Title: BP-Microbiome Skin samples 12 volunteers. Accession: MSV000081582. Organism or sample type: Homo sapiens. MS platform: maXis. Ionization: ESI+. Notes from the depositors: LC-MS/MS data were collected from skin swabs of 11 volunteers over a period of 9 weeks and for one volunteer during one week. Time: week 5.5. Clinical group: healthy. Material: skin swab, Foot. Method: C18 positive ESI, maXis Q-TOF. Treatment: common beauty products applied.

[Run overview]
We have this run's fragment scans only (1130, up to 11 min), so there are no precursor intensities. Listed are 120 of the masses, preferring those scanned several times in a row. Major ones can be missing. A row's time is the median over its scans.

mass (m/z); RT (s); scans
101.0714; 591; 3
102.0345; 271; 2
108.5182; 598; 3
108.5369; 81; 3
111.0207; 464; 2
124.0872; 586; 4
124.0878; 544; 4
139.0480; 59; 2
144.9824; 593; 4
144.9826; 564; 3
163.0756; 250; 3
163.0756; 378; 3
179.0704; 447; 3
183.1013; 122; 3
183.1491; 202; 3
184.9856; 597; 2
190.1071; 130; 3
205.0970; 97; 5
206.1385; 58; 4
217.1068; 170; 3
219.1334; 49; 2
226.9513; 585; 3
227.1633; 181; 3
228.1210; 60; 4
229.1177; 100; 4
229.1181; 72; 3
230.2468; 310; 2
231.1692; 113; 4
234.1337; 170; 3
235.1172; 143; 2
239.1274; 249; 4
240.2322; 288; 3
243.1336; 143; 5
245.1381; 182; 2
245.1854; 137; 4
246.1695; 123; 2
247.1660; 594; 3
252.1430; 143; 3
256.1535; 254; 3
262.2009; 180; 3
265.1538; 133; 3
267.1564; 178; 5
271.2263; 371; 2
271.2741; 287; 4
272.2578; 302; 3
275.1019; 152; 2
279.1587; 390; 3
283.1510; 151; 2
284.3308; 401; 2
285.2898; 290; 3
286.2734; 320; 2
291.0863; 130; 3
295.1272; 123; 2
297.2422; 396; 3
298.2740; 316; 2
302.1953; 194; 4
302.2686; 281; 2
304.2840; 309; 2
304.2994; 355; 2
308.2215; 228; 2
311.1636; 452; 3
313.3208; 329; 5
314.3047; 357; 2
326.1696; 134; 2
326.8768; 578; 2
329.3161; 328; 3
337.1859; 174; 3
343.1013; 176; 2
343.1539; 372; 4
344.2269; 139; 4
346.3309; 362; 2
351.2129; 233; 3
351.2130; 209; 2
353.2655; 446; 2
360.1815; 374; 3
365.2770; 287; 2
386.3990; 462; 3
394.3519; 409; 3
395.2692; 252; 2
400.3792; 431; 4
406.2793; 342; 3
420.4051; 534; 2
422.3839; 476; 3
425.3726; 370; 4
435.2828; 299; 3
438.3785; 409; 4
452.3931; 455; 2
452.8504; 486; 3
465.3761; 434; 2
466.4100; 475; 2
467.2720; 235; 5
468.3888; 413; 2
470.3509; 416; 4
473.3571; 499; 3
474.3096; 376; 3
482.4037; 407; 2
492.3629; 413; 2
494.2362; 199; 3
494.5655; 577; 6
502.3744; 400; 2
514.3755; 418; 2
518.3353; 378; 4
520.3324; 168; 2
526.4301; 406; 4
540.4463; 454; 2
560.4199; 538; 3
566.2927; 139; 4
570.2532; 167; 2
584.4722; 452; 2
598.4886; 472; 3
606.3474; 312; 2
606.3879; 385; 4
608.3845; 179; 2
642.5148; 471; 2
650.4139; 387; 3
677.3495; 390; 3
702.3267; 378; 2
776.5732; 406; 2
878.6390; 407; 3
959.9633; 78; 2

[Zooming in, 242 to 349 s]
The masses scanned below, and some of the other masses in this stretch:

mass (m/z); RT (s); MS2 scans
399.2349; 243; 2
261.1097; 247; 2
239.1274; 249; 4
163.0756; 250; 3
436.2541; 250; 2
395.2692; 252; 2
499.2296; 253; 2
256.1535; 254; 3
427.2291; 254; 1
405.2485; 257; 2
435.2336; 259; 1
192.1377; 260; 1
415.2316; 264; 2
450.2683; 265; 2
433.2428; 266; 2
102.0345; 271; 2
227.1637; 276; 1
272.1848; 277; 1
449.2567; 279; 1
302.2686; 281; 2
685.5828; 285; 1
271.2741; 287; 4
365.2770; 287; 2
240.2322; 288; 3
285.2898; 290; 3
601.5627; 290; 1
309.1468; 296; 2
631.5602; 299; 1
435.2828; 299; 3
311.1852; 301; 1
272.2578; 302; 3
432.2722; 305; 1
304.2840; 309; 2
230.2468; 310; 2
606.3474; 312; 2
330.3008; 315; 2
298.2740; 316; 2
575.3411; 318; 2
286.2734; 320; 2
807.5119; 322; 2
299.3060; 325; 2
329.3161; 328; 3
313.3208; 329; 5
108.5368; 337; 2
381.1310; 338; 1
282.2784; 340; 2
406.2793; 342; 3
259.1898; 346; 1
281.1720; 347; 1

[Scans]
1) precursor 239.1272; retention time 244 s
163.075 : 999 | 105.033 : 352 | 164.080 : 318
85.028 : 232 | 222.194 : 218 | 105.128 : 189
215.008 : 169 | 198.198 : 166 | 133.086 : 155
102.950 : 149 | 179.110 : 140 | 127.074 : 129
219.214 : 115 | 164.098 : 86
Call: C13H19O4+; most likely C13H18O4 as [M+H]+. No structure assigned. Class: Benzene and substituted derivatives. This scan alone may not settle the call.
Fragment ions: 85.028 = C4H5O2+ loss of C9H14O2; 105.033 = C7H5O+ loss of C6H14O3; 133.086 = C6H13O3+ loss of C7H6O; 163.075 = C10H11O2+ loss of C3H8O2
Candidates for C13H18O4 [M+H]+, with the chance of each: 1-(2-hydroxypropoxy)propan-2-yl benzoate, CC(O)COCC(C)OC(=O)c1ccccc1 (17%); 1-(1-hydroxypropan-2-yloxy)propan-2-yl benzoate, CC(CO)OCC(C)OC(=O)c1ccccc1 (8%); 2-(2-hydroxypropoxy)propyl benzoate, CC(O)COC(C)COC(=O)c1ccccc1 (8%); 3-(3-hydroxypropoxy)propyl benzoate, O=C(OCCCOCCCO)c1ccccc1 (5%); 2-(1-hydroxypropan-2-yloxy)propyl benzoate, CC(CO)OC(C)COC(=O)c1ccccc1 (4%); not listed (58%)

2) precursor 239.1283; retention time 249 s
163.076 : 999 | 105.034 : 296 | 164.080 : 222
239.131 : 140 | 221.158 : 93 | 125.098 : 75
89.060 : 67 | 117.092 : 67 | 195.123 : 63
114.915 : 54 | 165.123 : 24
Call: C13H19O4+; most likely C13H18O4 as [M+H]+. No structure assigned. Class: Benzene and substituted derivatives. This scan alone may not settle the call.
Fragment ions: 89.060 = C4H9O2+ loss of C9H10O2; 105.034 = C7H5O+ loss of C6H14O3; 163.076 = C10H11O2+ loss of C3H8O2
Candidates for C13H18O4 [M+H]+, with the chance of each: 1-(2-hydroxypropoxy)propan-2-yl benzoate, CC(O)COCC(C)OC(=O)c1ccccc1 (17%); 1-(1-hydroxypropan-2-yloxy)propan-2-yl benzoate, CC(CO)OCC(C)OC(=O)c1ccccc1 (8%); 2-(2-hydroxypropoxy)propyl benzoate, CC(O)COC(C)COC(=O)c1ccccc1 (8%); 3-(3-hydroxypropoxy)propyl benzoate, O=C(OCCCOCCCO)c1ccccc1 (5%); 2-(1-hydroxypropan-2-yloxy)propyl benzoate, CC(CO)OC(C)COC(=O)c1ccccc1 (4%); not listed (58%)

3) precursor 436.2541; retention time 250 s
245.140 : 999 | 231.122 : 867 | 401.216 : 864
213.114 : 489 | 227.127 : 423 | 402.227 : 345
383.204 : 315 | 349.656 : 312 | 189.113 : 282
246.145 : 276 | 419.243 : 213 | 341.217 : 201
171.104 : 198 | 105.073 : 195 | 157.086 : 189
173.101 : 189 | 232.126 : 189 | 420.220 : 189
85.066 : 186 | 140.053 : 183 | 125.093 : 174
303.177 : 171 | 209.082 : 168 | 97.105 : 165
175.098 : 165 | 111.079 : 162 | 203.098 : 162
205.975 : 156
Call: Ion formula C20H38NO9+; adduct and structure open. Class: Glycerolipids. This scan alone may not settle the call.
Fragment ions: 85.066 = C5H9O+; 111.079 = C7H11O+; 157.086 = C8H13O3+; 175.098 = C8H15O4+; 189.113 = C9H17O4+; 209.082 = C11H13O4+; 227.127 = C12H19O4+; 231.122 = C11H19O5+; 245.140 = C12H21O5+ loss of C8H17NO4; 303.177 = C15H27O6+ loss of C5H11NO3; 341.217 = C15H33O8+ loss of C5H5NO; 383.204 = C20H31O7+ loss of 2 H2O + NH3; 401.216 = C20H33O8+ loss of H2O + NH3; 420.220 = C19H34NO9+ loss of CH4

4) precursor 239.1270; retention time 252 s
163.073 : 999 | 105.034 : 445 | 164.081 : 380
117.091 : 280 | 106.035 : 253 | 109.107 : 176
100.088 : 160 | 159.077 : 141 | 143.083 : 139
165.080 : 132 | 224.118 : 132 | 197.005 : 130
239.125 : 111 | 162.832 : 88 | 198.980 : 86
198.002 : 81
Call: Ion formula C13H19O4+; adduct and structure open. This scan alone may not settle the call. Much of the strong signal is not assigned to this ion.

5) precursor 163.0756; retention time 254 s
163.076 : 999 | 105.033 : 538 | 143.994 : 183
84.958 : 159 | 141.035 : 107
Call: C10H11O2+; most likely C10H10O2 as [M+H]+. No structure assigned.
Fragment ions: 105.033 = C7H5O+ loss of C3H6O; 163.076 = precursor
Candidates for C10H10O2 [M+H]+, with the chance of each: 1-(7-methoxycyclohepta-1,3,4,6-tetraen-1-yl)ethanone, COC1=CC=C=CC=C1C(C)=O (18%); Benzoylacetone, CC(=O)CC(=O)c1ccccc1 (15%); Allyl benzoate, C=CCOC(=O)c1ccccc1 (8%); not listed (59%)

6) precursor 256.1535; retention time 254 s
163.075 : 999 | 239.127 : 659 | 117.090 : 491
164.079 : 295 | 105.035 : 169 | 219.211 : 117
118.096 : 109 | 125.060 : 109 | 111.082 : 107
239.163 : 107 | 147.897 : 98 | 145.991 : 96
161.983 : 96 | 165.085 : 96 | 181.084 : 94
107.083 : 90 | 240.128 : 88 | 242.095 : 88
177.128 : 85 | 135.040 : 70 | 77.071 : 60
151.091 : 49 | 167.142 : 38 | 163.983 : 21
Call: C13H22NO4+; most likely C13H18O4 as [M+NH4]+. No structure assigned. Class: Benzene and substituted derivatives. This scan alone may not settle the call.
Fragment ions: 117.090 = C6H13O2+ loss of C7H9NO2; 125.060 = C7H9O2+ loss of C6H13NO2; 163.075 = C10H11O2+; 177.128 = C12H17O+ loss of CH5NO3; 181.084 = C10H13O3+ loss of C3H9NO; 239.127 = C13H19O4+ loss of NH3

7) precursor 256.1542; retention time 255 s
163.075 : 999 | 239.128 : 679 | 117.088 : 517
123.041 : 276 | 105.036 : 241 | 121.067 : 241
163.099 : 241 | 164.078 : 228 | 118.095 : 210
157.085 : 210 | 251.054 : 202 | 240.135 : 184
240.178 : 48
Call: Ion formula C13H22NO4+; adduct and structure open. Class: Benzene and substituted derivatives. This scan alone may not settle the call.
Fragment ions: 157.085 = C8H13O3+ loss of C5H9NO; 163.075 = C10H11O2+; 239.128 = C13H19O4+ loss of NH3

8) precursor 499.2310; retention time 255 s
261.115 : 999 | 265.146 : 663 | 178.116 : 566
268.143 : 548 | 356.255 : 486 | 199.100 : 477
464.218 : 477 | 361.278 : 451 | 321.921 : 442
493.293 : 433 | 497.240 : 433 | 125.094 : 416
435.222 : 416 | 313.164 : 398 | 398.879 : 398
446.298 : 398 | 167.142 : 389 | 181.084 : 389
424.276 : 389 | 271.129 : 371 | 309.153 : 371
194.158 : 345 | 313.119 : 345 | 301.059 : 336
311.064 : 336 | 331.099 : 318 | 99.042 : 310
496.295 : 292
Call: Appears at about the same time as scan 1, and the two masses fit one molecule, C13H18O4, as [M+H]+ there and [2M+Na]+ here. So this ion is probably C26H36NaO8+.

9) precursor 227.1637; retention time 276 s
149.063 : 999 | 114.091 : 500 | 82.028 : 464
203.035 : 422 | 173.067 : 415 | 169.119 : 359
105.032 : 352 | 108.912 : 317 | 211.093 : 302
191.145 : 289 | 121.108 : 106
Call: Tentative composition C11H24NaO3+. Another ion of the same compound would help confirm this. Much of the strong signal is not assigned to this ion.

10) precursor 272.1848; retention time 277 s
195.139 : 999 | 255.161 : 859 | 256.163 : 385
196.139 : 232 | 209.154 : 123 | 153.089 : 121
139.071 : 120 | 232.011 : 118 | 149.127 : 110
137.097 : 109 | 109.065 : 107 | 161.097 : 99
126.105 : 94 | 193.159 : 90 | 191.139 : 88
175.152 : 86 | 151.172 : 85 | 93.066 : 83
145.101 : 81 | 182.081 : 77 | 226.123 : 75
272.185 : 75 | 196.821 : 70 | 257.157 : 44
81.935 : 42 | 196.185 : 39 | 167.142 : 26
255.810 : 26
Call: C14H26NO4+; most likely C14H22O4 as [M+NH4]+. No structure assigned.
Fragment ions: 109.065 = C7H9O+ loss of C7H17NO3; 137.097 = C9H13O+ loss of C5H13NO3; 145.101 = C11H13+; 161.097 = C11H13O+; 193.159 = C13H21O+ loss of CH5NO3; 195.139 = C12H19O2+ loss of C2H7NO2; 209.154 = C13H21O2+ loss of CH5NO2; 255.161 = C14H23O4+ loss of NH3; 272.185 = precursor
Candidates for C14H22O4 [M+NH4]+, with the chance of each: CCC1(C(C)C)OC(=O)C(=C(C)OC(C)=O)C1C (16%); CC(C)(C)CC(C)(C)C1=CC(=O)OC1CC(=O)O (6%); CCC1(CC)OC(=O)C(=C(C)OC(C)=O)C1(C)C (5%); not listed (73%)

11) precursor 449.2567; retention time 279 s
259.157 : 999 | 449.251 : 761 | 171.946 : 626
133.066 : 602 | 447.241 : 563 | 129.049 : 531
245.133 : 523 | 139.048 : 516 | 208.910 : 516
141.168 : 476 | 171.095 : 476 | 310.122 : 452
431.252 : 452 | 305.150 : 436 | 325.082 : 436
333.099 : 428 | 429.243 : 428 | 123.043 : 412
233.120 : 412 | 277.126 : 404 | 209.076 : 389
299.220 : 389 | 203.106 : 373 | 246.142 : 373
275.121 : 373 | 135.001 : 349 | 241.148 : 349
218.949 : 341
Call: Tentative composition C20H42NaO7S+. The call may need more than this one scan.

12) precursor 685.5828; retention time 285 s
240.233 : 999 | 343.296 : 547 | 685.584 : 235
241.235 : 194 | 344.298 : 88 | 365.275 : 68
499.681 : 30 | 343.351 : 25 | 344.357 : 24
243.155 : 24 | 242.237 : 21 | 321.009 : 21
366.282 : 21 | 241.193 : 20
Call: Ion formula C38H77N4O6+; adduct and structure open.
Fragment ions: 240.233 = C15H30NO+; 343.296 = C19H39N2O3+; 365.275 = C16H37N4O5+; 685.584 = precursor

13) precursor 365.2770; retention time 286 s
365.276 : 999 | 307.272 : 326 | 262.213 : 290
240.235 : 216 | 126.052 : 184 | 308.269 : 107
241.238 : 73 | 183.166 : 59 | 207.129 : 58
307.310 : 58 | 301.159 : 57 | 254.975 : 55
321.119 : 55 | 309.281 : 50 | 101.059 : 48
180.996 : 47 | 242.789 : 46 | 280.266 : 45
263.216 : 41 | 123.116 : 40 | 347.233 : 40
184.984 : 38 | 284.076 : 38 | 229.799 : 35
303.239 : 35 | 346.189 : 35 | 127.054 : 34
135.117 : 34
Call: [M+Na]+ of C19H38N2O3: Lauramidopropyl betaine, CCCCCCCCCCCC(=O)NCCC[N+](C)(C)CC(=O)[O-], or an isomer much like it.
Fragment ions: 101.059 = C5H9O2+; 123.116 = C9H15+; 126.052 = C4H9NNaO2+; 135.117 = C10H15+; 262.213 = C15H29NNaO+ loss of C4H9NO2; 303.239 = C17H32N2NaO+ loss of C2H6O2; 365.276 = precursor

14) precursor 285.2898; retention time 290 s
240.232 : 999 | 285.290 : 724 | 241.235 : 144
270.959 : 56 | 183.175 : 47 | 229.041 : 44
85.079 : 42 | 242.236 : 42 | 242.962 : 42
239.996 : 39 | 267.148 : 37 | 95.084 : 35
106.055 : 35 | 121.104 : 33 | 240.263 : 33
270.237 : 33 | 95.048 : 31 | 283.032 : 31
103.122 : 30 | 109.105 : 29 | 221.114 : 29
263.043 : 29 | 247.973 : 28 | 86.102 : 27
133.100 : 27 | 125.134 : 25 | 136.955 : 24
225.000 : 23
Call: C17H37N2O+; most likely C17H36N2O as [M+H]+. No structure assigned.
Fragment ions: 183.175 = C12H23O+ loss of C5H14N2; 240.232 = C15H30NO+ loss of C2H7N; 285.290 = precursor
Candidates for C17H36N2O [M+H]+, with the chance of each: N-[2-(dimethylamino)ethyl]tridecanamide, CCCCCCCCCCCCC(=O)NCCN(C)C (13%); N-[3-(Dimethylamino)propyl]dodecanamide, CCCCCCCCCCCC(=O)NCCCN(C)C (9%); N-[3-(ethylamino)propyl]dodecanamide, CCCCCCCCCCCC(=O)NCCCNCC (9%); not listed (69%)

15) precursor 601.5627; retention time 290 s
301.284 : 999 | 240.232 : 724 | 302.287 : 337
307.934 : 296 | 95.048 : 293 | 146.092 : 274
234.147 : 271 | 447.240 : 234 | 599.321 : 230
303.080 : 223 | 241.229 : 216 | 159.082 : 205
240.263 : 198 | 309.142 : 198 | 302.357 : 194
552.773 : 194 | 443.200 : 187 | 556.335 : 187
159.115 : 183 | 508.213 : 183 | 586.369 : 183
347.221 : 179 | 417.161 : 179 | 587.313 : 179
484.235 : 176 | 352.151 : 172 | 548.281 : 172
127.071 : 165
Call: Tentative composition C34H73N4O4+. This scan alone may not settle the call. Much of the strong signal is not assigned to this ion.

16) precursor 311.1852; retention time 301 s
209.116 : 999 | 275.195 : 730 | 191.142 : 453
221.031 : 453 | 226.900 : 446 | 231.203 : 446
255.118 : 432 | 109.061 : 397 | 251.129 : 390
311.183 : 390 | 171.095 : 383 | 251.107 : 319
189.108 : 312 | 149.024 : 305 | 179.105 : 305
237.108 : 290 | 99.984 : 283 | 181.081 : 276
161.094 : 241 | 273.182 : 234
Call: Tentative composition C17H27O5+. The call may need more than this one scan. Much of the strong signal is not assigned to this ion.

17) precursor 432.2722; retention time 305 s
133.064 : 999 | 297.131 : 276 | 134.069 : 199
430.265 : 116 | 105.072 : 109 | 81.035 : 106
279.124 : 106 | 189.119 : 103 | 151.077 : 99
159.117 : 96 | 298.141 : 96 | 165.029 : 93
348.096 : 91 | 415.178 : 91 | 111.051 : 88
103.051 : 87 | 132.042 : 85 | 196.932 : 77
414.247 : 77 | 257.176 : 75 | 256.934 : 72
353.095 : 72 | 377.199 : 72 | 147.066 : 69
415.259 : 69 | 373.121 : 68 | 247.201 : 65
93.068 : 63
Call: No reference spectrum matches. No formula scored well. By mass alone: 159.117 C12H15+, 81.035 C5H5O+.

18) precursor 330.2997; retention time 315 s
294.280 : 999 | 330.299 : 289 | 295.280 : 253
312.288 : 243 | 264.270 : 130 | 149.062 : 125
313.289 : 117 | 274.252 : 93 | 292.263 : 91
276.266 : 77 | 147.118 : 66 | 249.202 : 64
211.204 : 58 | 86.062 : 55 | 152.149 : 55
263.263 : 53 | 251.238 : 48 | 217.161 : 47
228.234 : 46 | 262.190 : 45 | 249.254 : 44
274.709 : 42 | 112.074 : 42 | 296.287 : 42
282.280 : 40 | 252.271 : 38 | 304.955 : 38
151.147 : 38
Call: C19H40NO3+; most likely C19H39NO3 as [M+H]+. No structure assigned.
Fragment ions: 112.074 = C6H10NO+; 147.118 = C11H15+; 211.204 = C14H27O+ loss of C5H13NO2; 228.234 = C14H30NO+ loss of C5H10O2; 251.238 = C17H31O+; 264.270 = C18H34N+; 276.266 = C19H34N+ loss of 3 H2O; 294.280 = C19H36NO+ loss of 2 H2O; 312.288 = C19H38NO2+ loss of H2O; 330.299 = precursor

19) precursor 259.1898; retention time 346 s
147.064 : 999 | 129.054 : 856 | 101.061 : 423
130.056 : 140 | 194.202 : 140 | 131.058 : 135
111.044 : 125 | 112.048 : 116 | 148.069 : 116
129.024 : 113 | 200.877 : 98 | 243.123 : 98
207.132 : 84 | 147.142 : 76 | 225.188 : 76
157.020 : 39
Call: C14H27O4+; most likely C14H26O4 as [M+H]+. No structure assigned. This scan alone may not settle the call.
Fragment ions: 111.044 = C6H7O2+; 129.054 = C6H9O3+ loss of C8H18O; 147.064 = C6H11O4+ loss of C8H16
Candidates for C14H26O4 [M+H]+, with the chance of each: Mono(2-ethylhexyl) adipate, CCCCC(CC)COC(=O)CCCCC(=O)O (15%); Diisobutyl adipate, CC(C)COC(=O)CCCCC(=O)OCC(C)C (5%); not listed (80%)

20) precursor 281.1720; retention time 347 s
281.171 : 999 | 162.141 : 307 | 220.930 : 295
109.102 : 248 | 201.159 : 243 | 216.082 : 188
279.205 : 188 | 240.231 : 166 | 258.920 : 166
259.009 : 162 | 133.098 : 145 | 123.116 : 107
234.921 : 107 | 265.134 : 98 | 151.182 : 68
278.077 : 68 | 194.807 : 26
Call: Appears at about the same time as scan 19, and together they fit one molecule, C14H26O4, as [M+H]+ there and [M+Na]+ here. The ion is then C14H26NaO4+.

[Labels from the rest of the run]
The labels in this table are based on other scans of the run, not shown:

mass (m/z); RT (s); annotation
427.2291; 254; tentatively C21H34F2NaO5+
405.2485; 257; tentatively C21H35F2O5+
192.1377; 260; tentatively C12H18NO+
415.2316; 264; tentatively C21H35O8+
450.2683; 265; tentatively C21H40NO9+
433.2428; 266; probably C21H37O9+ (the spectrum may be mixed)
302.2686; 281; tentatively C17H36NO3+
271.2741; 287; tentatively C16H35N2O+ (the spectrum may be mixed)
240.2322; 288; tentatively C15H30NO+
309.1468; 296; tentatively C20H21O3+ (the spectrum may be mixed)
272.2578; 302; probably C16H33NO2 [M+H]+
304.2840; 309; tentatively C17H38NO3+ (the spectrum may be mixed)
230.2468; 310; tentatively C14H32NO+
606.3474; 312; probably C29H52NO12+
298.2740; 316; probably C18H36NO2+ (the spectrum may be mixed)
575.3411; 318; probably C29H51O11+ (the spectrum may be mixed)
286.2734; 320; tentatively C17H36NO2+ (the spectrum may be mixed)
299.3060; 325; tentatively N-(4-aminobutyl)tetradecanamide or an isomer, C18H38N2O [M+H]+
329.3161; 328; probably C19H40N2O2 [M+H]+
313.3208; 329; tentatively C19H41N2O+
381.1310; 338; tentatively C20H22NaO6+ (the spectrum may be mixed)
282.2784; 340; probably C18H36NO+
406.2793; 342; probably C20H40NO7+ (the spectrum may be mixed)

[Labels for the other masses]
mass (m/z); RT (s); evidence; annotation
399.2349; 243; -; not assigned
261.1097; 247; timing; probably [M+Na]+ of the molecule that gives 239.1274 (C13H18O4)
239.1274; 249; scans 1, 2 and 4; probably C13H18O4 [M+H]+
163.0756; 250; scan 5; probably C10H10O2 [M+H]+
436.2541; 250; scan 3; probably C20H38NO9+
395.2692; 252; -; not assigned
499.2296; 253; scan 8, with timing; probably [2M+Na]+ of the molecule that gives 239.1274 (C13H18O4)
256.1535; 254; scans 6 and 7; probably C13H18O4 [M+NH4]+
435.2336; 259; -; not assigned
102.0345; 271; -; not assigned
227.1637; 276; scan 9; tentatively C11H24NaO3+ (the spectrum may be mixed)
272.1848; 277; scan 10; probably C14H22O4 [M+NH4]+
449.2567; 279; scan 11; tentatively C20H42NaO7S+
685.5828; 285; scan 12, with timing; probably [2M+H]+ of the molecule that gives 365.2770 (Lauramidopropyl betaine or an isomer), usually a lab contaminant
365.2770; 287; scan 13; Lauramidopropyl betaine or an isomer, C19H38N2O3 [M+Na]+, usually a lab contaminant
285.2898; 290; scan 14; probably C17H36N2O [M+H]+
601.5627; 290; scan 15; tentatively C34H73N4O4+ (the spectrum may be mixed)
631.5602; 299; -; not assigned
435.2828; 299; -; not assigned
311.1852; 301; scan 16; tentatively C17H27O5+ (the spectrum may be mixed)
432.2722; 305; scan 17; not assigned
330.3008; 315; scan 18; probably C19H39NO3 [M+H]+
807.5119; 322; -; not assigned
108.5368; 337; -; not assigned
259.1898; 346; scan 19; probably C14H26O4 [M+H]+
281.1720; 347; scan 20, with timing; probably [M+Na]+ of the molecule that gives 259.1898 (C14H26O4)

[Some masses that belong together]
- At 249 s, 3 masses probably come from one molecule, C13H18O4: 239.1274 [M+H]+, 261.1097 [M+Na]+ and 499.2296 [2M+Na]+.
- At 287 s, 2 masses probably come from one molecule, Lauramidopropyl betaine or an isomer (C19H38N2O3), usually a lab contaminant: 365.2770 [M+Na]+ and 685.5828 [2M+H]+.
- At 346 s, 2 masses probably come from one molecule, C14H26O4: 259.1898 [M+H]+ and 281.1720 [M+Na]+.